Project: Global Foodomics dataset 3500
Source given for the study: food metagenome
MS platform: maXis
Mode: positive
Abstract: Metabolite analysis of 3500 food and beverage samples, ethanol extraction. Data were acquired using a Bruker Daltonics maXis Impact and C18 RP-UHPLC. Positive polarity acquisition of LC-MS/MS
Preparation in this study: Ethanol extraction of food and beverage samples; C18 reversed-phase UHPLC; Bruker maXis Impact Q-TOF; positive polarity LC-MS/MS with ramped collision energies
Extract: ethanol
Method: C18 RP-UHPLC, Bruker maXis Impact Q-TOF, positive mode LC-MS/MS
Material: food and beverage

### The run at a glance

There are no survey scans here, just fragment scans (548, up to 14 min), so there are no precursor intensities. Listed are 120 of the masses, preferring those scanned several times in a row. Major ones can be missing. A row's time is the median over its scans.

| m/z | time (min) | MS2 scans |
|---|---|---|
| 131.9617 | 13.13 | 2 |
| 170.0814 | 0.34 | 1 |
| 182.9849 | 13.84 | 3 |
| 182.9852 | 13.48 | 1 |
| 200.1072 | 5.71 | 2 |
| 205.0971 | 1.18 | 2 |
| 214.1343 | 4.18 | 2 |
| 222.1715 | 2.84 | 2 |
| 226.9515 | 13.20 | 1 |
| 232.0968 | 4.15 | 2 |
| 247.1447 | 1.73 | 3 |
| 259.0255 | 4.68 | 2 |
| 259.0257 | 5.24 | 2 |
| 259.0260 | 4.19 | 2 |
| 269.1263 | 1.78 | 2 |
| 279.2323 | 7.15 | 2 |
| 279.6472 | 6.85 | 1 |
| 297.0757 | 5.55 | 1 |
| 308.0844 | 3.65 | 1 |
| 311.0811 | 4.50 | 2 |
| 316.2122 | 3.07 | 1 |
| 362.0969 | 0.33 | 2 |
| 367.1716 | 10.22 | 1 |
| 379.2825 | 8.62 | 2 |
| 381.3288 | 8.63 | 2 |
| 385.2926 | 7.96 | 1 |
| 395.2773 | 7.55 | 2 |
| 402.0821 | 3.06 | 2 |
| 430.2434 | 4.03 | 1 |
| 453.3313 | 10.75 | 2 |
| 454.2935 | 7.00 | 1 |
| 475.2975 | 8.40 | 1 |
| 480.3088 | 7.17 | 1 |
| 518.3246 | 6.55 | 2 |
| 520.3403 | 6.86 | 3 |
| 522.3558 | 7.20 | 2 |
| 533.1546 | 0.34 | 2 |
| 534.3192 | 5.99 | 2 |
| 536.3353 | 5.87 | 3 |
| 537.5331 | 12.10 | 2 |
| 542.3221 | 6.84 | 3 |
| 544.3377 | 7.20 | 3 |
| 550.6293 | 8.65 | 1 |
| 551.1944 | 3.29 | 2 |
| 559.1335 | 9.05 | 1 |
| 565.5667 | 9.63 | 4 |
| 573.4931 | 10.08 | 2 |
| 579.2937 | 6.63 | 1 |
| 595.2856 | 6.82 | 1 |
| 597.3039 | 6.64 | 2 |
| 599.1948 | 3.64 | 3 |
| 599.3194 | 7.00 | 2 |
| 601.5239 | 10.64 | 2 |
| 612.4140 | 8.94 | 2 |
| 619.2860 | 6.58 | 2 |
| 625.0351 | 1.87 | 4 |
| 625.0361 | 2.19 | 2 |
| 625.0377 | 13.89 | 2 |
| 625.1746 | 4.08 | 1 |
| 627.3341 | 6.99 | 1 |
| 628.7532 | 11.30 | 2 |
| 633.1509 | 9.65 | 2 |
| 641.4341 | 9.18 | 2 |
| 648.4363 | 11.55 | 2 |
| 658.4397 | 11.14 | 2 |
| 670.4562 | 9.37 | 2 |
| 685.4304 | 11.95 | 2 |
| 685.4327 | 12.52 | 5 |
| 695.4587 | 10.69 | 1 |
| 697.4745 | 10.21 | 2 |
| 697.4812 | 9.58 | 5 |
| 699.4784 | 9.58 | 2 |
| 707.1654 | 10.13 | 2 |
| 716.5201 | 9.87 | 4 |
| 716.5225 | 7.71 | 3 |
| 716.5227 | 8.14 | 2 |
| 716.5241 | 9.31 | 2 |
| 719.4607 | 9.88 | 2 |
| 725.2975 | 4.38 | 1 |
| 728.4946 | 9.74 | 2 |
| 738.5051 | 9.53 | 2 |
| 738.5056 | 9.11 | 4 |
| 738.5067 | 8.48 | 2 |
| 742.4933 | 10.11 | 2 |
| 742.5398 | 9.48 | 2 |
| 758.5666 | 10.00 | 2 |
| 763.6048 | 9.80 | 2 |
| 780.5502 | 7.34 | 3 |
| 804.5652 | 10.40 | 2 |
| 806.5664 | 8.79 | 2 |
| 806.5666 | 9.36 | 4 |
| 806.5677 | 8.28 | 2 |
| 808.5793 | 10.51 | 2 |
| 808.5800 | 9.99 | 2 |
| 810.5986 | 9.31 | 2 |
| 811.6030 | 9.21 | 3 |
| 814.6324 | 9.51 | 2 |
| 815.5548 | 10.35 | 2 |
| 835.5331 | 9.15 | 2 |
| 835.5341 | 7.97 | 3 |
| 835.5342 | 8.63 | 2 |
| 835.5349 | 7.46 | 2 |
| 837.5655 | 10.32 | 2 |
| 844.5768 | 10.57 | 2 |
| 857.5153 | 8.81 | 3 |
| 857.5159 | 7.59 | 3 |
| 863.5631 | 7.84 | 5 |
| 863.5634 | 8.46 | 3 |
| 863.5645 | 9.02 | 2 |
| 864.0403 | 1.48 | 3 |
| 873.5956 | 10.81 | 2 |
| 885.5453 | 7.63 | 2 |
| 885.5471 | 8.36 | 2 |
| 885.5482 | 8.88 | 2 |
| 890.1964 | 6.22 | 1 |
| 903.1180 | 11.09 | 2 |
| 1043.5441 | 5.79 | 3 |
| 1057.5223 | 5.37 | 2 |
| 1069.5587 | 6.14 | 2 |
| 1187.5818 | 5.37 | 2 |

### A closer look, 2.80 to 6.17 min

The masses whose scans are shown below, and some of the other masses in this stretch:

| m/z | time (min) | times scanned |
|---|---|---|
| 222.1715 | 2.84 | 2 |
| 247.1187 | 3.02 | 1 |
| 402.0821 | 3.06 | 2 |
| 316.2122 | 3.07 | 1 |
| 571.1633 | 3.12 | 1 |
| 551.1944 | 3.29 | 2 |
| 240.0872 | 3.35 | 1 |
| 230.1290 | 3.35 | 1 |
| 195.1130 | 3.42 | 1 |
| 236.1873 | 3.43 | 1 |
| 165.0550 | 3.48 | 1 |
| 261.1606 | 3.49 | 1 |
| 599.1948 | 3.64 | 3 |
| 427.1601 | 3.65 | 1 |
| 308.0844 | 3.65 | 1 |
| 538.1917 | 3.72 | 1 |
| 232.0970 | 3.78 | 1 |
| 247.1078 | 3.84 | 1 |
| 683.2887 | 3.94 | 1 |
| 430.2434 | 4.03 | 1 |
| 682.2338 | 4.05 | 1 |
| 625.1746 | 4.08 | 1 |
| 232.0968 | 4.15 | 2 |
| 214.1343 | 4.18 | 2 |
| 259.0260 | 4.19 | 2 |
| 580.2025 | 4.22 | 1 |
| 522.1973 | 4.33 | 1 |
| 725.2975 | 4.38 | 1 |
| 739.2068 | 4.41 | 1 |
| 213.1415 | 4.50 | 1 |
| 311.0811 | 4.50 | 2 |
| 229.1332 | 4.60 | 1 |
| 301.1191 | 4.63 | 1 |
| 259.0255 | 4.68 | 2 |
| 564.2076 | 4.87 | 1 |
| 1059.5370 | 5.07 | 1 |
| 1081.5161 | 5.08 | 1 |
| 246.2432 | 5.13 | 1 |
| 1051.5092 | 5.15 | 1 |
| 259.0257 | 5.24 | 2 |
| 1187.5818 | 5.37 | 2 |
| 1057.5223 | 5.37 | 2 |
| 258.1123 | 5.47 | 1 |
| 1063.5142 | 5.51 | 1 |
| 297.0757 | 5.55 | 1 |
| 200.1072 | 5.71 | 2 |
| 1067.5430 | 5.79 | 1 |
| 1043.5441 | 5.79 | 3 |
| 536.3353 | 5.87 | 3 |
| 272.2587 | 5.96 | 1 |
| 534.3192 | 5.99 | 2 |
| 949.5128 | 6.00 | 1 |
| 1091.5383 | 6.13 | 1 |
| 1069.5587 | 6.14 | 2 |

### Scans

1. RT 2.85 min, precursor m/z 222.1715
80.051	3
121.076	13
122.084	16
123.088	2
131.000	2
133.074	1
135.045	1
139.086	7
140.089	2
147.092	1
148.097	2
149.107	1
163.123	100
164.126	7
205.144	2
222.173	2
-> Likely formula C11H19N5 ([M+H]+, ion C11H20N5+).
Fragment ions: 121.076 = C7H9N2+; 122.084 = C7H10N2+•; 163.123 = C10H15N2+ (loss of CH5N3); 222.173 = C11H20N5+ precursor

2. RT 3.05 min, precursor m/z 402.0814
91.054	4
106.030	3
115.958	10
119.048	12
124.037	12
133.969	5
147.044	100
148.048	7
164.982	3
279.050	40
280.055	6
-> The ion is C19H16NO9+. Likely class: Carboxylic acids and derivatives.
Fragment ions: 119.048 = C8H7O+; 147.044 = C9H7O2+; 279.050 = C13H11O7+

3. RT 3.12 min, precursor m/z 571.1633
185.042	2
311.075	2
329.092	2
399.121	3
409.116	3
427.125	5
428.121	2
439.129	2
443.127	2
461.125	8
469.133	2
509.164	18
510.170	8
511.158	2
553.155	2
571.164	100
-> The ion is C23H32NaO15+.
Fragment ions: 185.042 = C6H10NaO5+; 311.075 = C14H15O8+; 427.125 = C19H23O11+; 461.125 = C17H26NaO13+; 509.164 = C22H30NaO12+ (loss of CH2O3); 510.170 = C22H31NaO12+•; 553.155 = C23H30NaO14+ (loss of H2O); 571.164 = C23H32NaO15+ precursor

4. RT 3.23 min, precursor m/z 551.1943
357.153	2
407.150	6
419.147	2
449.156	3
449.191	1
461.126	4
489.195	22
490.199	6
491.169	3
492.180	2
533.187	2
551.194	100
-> Best formula C26H24F2N8O4 as [M+H]+; not identified further.
Fragment ions: 357.153 = C19H19F2N4O+; 419.147 = C21H19N6O4+; 461.126 = C22H15F2N8O2+ (loss of C4H10O2); 489.195 = C25H23F2N8O+ (loss of CH2O3); 491.169 = C24H22FN7O4+•; 492.180 = C24H23FN7O4+ (loss of C2H2FN); 533.187 = C26H23F2N8O3+ (loss of H2O); 551.194 = C26H25F2N8O4+ precursor

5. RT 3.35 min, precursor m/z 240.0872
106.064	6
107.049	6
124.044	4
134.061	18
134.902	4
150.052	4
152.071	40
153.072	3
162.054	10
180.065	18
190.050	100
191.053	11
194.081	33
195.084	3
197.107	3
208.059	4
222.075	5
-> Likely formula C11H13NO5 ([M+H]+, ion C11H14NO5+).
Candidates for C11H13NO5 [M+H]+, with the chance of each: monocillinol B, C=C1OC2C=C(C(=O)OC)CC(O)C2NC1=O, p=29%; none of these, p=71%
Fragment ions: 106.064 = C7H8N+; 107.049 = C7H7O+; 134.061 = C8H8NO+; 152.071 = C8H10NO2+ (loss of C3H4O3); 162.054 = C9H8NO2+ (loss of C2H6O3); 180.065 = C9H10NO3+ (loss of C2H4O2); 190.050 = C10H8NO3+; 194.081 = C10H12NO3+ (loss of CH2O2)

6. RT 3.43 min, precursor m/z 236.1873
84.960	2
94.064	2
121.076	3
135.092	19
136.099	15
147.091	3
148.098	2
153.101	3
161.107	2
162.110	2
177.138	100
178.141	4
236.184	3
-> Likely formula C12H21N5 ([M+H]+, ion C12H22N5+).
Fragment ions: 135.092 = C8H11N2+; 136.099 = C8H12N2+•; 177.138 = C11H17N2+ (loss of CH5N3)

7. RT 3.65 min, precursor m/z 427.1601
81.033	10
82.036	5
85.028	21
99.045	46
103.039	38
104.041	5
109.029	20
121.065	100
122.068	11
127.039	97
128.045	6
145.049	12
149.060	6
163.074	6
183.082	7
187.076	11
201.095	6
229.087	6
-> The ion is C20H27O10+.
Candidates for C20H28O11 [M+H-H2O]+, with the chance of each: CC(O)(CC(=O)O)CC(=O)OCC1OC(Oc2ccc(CCO)cc2)C(O)C(O)C1O, p=21%; none of these, p=79%
Fragment ions: 81.033 = C5H5O+; 85.028 = C4H5O2+; 99.045 = C5H7O2+; 103.039 = C4H7O3+; 109.029 = C6H5O2+; 121.065 = C8H9O+; 127.039 = C6H7O3+; 145.049 = C6H9O4+; 149.060 = C9H9O2+; 163.074 = C10H11O2+

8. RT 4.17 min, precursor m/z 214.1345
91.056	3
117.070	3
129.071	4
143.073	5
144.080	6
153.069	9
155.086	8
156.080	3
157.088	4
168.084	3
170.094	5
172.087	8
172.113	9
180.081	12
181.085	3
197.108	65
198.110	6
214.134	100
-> Likely formula C13H15N3 ([M+H]+, ion C13H16N3+).
Fragment ions: 117.070 = C9H9+ (loss of C4H7N3); 129.071 = C10H9+ (loss of C3H7N3); 144.080 = C10H10N+ (loss of C3H6N2); 153.069 = C12H9+ (loss of CH7N3); 155.086 = C12H11+ (loss of CH5N3); 156.080 = C11H10N+ (loss of C2H6N2); 172.087 = C10H10N3+ (loss of C3H6); 172.113 = C12H14N+ (loss of CH2N2); 197.108 = C13H13N2+ (loss of NH3); 214.134 = C13H16N3+ precursor

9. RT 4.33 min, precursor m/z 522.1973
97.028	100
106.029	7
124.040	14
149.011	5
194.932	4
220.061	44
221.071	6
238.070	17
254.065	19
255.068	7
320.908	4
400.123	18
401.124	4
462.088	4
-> Likely formula C25H31NO11 ([M+H]+, ion C25H32NO11+). Likely class: Organooxygen compounds.
Candidates for C25H31NO11 [M+H]+, with the chance of each: O=C(OCC1(O)COC(OC2C(OCCc3ccccc3)OC(CO)C(O)C2O)C1O)c1cccnc1 (in silico), p=17%; none of these, p=83%
Fragment ions: 97.028 = C5H5O2+; 106.029 = C6H4NO+; 124.040 = C6H6NO2+; 220.061 = C11H10NO4+; 238.070 = C11H12NO5+; 254.065 = C11H12NO6+; 400.123 = C17H22NO10+

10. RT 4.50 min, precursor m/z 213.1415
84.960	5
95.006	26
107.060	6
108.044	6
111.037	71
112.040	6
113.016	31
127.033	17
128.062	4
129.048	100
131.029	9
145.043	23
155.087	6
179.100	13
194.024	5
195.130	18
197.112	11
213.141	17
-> Precursor loses H2O to 195.130.

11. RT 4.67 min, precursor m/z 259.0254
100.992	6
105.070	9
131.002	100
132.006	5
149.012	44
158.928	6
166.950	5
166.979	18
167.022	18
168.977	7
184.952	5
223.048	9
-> Reads as metal adduct ion.

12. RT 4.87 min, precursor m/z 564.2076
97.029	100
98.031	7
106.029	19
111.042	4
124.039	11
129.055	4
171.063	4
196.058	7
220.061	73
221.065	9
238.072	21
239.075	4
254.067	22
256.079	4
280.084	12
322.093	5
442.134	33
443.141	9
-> Best ion formula, uncertain: C27H34NO12+.
Fragment ions: 97.029 = C5H5O2+; 106.029 = C6H4NO+; 124.039 = C6H6NO2+; 220.061 = C11H10NO4+; 238.072 = C11H12NO5+; 322.093 = C15H16NO7+; 442.134 = C19H24NO11+

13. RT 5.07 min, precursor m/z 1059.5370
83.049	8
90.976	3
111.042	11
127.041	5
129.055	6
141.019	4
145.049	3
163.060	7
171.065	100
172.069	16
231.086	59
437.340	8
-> The ion is C52H83O22+.
Fragment ions: 83.049 = C5H7O+; 129.055 = C6H9O3+; 141.019 = C6H5O4+; 163.060 = C6H11O5+; 171.065 = C8H11O4+; 231.086 = C10H15O6+; 437.340 = C30H45O2+

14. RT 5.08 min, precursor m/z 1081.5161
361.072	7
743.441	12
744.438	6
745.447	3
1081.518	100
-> The ion is C52H82NaO22+.
Fragment ions: 361.072 = C21H13O6+; 1081.518 = C52H82NaO22+ precursor

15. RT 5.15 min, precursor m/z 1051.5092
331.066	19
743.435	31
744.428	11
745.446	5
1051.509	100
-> Likely formula C51H80O21 ([M+Na]+, ion C51H80NaO21+).
Fragment ions: 331.066 = C13H15O10+; 1051.509 = C51H80NaO21+ precursor

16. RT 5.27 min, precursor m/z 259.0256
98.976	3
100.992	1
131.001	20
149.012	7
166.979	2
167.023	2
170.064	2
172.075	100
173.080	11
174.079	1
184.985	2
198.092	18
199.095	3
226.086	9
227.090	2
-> Reads as metal adduct ion. This scan alone may not settle the call.

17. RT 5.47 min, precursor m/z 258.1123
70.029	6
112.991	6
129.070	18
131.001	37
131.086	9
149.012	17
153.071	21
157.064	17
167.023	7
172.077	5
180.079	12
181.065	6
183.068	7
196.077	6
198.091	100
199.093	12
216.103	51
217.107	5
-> Likely formula C15H15NO3 ([M+H]+, ion C15H16NO3+).
Fragment ions: 70.029 = C3H4NO+; 129.070 = C10H9+; 131.086 = C10H11+; 157.064 = C11H9O+; 181.065 = C13H9O+ (loss of C2H7NO2); 196.077 = C13H10NO+ (loss of C2H6O2); 198.091 = C13H12NO+ (loss of C2H4O2); 216.103 = C13H14NO2+ (loss of C2H2O)

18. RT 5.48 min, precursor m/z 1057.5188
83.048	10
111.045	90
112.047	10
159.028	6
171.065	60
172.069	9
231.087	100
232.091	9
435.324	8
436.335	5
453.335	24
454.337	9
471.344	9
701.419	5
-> Likely formula C52H80O22 ([M+H]+, ion C52H81O22+).
Fragment ions: 83.048 = C5H7O+; 111.045 = C6H7O2+; 159.028 = C6H7O5+; 171.065 = C8H11O4+; 231.087 = C10H15O6+; 435.324 = C30H43O2+; 453.335 = C30H45O3+

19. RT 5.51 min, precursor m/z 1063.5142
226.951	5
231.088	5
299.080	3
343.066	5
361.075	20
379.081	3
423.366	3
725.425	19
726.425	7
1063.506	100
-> Likely formula C52H80O21 ([M+Na]+, ion C52H80NaO21+).
Fragment ions: 343.066 = C14H15O10+; 361.075 = C12H18NaO11+; 379.081 = C21H15O7+; 1063.506 = C52H80NaO21+ precursor

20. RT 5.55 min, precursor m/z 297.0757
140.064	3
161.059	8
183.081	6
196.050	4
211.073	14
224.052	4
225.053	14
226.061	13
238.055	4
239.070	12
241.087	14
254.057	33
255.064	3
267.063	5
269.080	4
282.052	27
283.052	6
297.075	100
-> Best ion formula, uncertain: C17H13O5+. Another ion of the same compound would help confirm this.

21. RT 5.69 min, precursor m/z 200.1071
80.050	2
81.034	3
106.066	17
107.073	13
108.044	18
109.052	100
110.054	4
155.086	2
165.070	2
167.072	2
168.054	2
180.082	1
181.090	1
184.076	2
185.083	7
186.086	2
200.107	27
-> [M+H]+ of C13H13NO; a weak lead is 3-(4-methylanilino)phenol, Cc1ccc(Nc2cccc(O)c2)cc1 or something close to it.
Fragment ions: 106.066 = C7H8N+ (loss of C6H6O); 107.073 = C7H9N+•; 108.044 = C6H6NO+ (loss of C7H8); 109.052 = C6H7NO+•; 200.107 = C13H14NO+ precursor

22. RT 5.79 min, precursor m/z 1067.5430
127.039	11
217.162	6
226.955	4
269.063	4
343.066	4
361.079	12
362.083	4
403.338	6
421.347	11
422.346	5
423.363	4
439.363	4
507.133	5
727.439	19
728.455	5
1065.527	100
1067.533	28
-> Best ion formula, uncertain: C52H84NaO21+. Another ion of the same compound would help confirm this.

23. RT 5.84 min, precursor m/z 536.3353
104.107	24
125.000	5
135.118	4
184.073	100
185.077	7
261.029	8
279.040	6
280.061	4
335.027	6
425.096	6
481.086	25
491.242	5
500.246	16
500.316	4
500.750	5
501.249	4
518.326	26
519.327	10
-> Likely the lipid PC 18:1 (C26H50NO8P, [M+H]+).
Fragment ions: 104.107 = C5H14NO+; 125.000 = C2H6O4P+; 184.073 = C5H15NO4P+; 518.326 = C26H49NO7P+ (loss of H2O)

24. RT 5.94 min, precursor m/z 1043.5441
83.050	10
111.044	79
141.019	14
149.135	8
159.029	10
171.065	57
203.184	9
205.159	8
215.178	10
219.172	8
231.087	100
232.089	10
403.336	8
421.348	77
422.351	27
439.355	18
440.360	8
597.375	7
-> Likely formula C52H82O21 ([M+H]+, ion C52H83O21+).
Fragment ions: 83.050 = C5H7O+; 111.044 = C6H7O2+; 141.019 = C6H5O4+; 159.029 = C6H7O5+; 171.065 = C8H11O4+; 205.159 = C14H21O+; 231.087 = C10H15O6+; 403.336 = C30H43+; 421.348 = C30H45O+

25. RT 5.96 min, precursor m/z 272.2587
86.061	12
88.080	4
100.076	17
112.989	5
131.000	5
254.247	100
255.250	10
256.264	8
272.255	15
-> Likely formula C16H33NO2 ([M+H]+, ion C16H34NO2+).
Candidates for C16H33NO2 [M+H]+, with the chance of each: CCCCCCCCCCCCN1CCOC(O)C1 (in silico), p=11%; none of these, p=89%
Fragment ions: 100.076 = C5H10NO+; 254.247 = C16H32NO+ (loss of H2O); 272.255 = C16H34NO2+ precursor

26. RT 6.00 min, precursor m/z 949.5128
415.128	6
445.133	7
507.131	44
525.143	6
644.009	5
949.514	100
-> Likely CC1OC(OC2C(OC3C(OC4CCC5(C)C(CCC6(C)C5CC=C5C7CC(C)(C)CC(O)C7(C)CCC56C)C4(C)C)OC(C(=O)O)C(O)C3O)OC(CO)C(O)C2O)C(O)C(O)C1O or a close isomer (C48H78O17, [M+Na]+).

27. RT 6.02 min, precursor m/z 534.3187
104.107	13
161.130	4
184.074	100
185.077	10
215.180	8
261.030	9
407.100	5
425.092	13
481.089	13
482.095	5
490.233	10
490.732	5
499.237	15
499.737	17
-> The ion is C26H49NO8P+.
Fragment ions: 104.107 = C5H14NO+; 184.074 = C5H15NO4P+; 215.180 = C16H23+

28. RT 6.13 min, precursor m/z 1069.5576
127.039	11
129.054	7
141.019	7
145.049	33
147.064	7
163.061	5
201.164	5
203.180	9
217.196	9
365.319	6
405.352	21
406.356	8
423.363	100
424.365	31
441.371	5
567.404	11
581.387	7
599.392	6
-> Likely Soyasaponin bg, CC1=C(O)C(=O)CC(OC2CC(C)(C)CC3C4=CCC5C6(C)CCC(OC7OC(C(=O)O)C(O)C(O)C7OC7OC(CO)C(O)C(O)C7OC7OC(C)C(O)C(O)C7O)C(C)(CO)C6CCC5(C)C4(C)CCC23C)O1 or a close isomer (C54H84O21, [M+H]+).
Fragment ions: 127.039 = C6H7O3+; 129.054 = C6H9O3+; 141.019 = C6H5O4+; 145.049 = C6H9O4+; 163.061 = C6H11O5+; 201.164 = C15H21+; 203.180 = C15H23+; 217.196 = C16H25+; 365.319 = C27H41+; 405.352 = C30H45+; 423.363 = C30H47O+; 441.371 = C30H49O2+; 599.392 = C36H55O7+

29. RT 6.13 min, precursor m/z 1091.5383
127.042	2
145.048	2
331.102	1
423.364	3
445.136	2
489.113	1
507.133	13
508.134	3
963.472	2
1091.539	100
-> Comes out with scan 28, and together they fit one molecule, C54H84O21, as [M+H]+ there and [M+Na]+ here. Likely Soyasaponin bg, CC1=C(O)C(=O)CC(OC2CC(C)(C)CC3C4=CCC5C6(C)CCC(OC7OC(C(=O)O)C(O)C(O)C7OC7OC(CO)C(O)C(O)C7OC7OC(C)C(O)C(O)C7O)C(C)(CO)C6CCC5(C)C4(C)CCC23C)O1 or a close isomer (C54H84O21, [M+Na]+).
Fragment ions: 331.102 = C14H19O9+; 423.364 = C30H47O+; 1091.539 = C54H84NaO21+ precursor

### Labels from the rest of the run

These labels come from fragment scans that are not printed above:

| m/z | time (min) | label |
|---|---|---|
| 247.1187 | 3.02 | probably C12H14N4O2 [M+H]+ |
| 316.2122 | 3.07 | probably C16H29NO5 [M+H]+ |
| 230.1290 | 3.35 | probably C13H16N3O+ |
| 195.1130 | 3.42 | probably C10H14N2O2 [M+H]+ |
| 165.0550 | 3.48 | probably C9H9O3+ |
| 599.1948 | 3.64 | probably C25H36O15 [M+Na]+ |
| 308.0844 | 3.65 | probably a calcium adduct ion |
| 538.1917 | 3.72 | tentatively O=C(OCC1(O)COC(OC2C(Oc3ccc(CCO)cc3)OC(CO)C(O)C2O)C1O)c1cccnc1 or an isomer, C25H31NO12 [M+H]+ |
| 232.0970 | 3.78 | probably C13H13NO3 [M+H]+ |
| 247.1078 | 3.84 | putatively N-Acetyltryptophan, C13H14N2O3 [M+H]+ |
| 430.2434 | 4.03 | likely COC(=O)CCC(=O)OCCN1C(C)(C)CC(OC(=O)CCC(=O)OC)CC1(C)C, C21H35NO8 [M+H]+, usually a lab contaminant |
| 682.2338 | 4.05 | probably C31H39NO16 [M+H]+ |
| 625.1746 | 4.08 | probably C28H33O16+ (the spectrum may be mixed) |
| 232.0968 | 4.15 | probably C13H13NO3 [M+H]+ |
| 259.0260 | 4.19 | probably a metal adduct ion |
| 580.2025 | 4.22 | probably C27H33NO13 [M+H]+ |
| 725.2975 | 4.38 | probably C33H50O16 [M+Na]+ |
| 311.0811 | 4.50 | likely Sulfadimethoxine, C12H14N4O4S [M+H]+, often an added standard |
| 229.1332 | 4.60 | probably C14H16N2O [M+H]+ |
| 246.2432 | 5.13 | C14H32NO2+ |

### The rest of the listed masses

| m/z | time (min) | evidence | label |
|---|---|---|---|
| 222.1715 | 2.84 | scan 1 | probably C11H19N5 [M+H]+ |
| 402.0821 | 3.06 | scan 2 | C19H16NO9+ |
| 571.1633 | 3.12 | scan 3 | C23H32NaO15+ |
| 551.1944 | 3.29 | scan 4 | probably C26H24F2N8O4 [M+H]+ |
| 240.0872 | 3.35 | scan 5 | probably C11H13NO5 [M+H]+ |
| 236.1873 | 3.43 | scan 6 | probably C12H21N5 [M+H]+ |
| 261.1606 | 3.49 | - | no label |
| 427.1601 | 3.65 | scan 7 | C20H27O10+ |
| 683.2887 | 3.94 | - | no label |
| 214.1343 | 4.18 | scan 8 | probably C13H15N3 [M+H]+ |
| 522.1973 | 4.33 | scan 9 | probably C25H31NO11 [M+H]+ |
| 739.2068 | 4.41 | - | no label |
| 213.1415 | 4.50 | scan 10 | no label |
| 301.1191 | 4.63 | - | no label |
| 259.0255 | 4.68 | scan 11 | probably a metal adduct ion |
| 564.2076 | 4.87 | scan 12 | tentatively C27H34NO12+ |
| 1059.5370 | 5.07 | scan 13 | C52H83O22+ |
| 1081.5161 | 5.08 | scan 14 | C52H82NaO22+ |
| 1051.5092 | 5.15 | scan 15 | probably C51H80O21 [M+Na]+ |
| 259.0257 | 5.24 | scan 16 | probably a metal adduct ion |
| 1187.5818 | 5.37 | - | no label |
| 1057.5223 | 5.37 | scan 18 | probably C52H80O22 [M+H]+ |
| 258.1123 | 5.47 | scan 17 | probably C15H15NO3 [M+H]+ |
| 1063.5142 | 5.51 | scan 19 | probably C52H80O21 [M+Na]+ |
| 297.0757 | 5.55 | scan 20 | tentatively C17H13O5+ |
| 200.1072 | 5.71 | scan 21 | tentatively 3-(4-methylanilino)phenol or an isomer, C13H13NO [M+H]+ |
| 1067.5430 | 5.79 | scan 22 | tentatively C52H84NaO21+ |
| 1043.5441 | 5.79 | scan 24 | probably C52H82O21 [M+H]+ |
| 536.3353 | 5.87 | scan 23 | likely PC 18:1, C26H50NO8P [M+H]+ |
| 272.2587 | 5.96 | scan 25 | probably C16H33NO2 [M+H]+ |
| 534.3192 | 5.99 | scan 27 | C26H49NO8P+ |
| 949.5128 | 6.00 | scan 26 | likely CC1OC(OC2C(OC3C(OC4CCC5(C)C(CCC6(C)C5CC=C5C7CC(C)(C)CC(O)C7(C)CCC56C)C4(C)C)OC(C(=O)O)C(O)C3O)OC(CO)C(O)C2O)C(O)C(O)C1O or an isomer, C48H78O17 [M+Na]+ |
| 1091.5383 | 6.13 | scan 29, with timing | probably [M+Na]+ of the molecule that gives 1069.5587 (likely Soyasaponin bg or an isomer) |
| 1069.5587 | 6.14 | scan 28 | likely Soyasaponin bg or an isomer, C54H84O21 [M+H]+ |

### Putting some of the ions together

- At 6.14 min, 2 masses probably come from one molecule, likely Soyasaponin bg or an isomer (C54H84O21): 1069.5587 [M+H]+ and 1091.5383 [M+Na]+.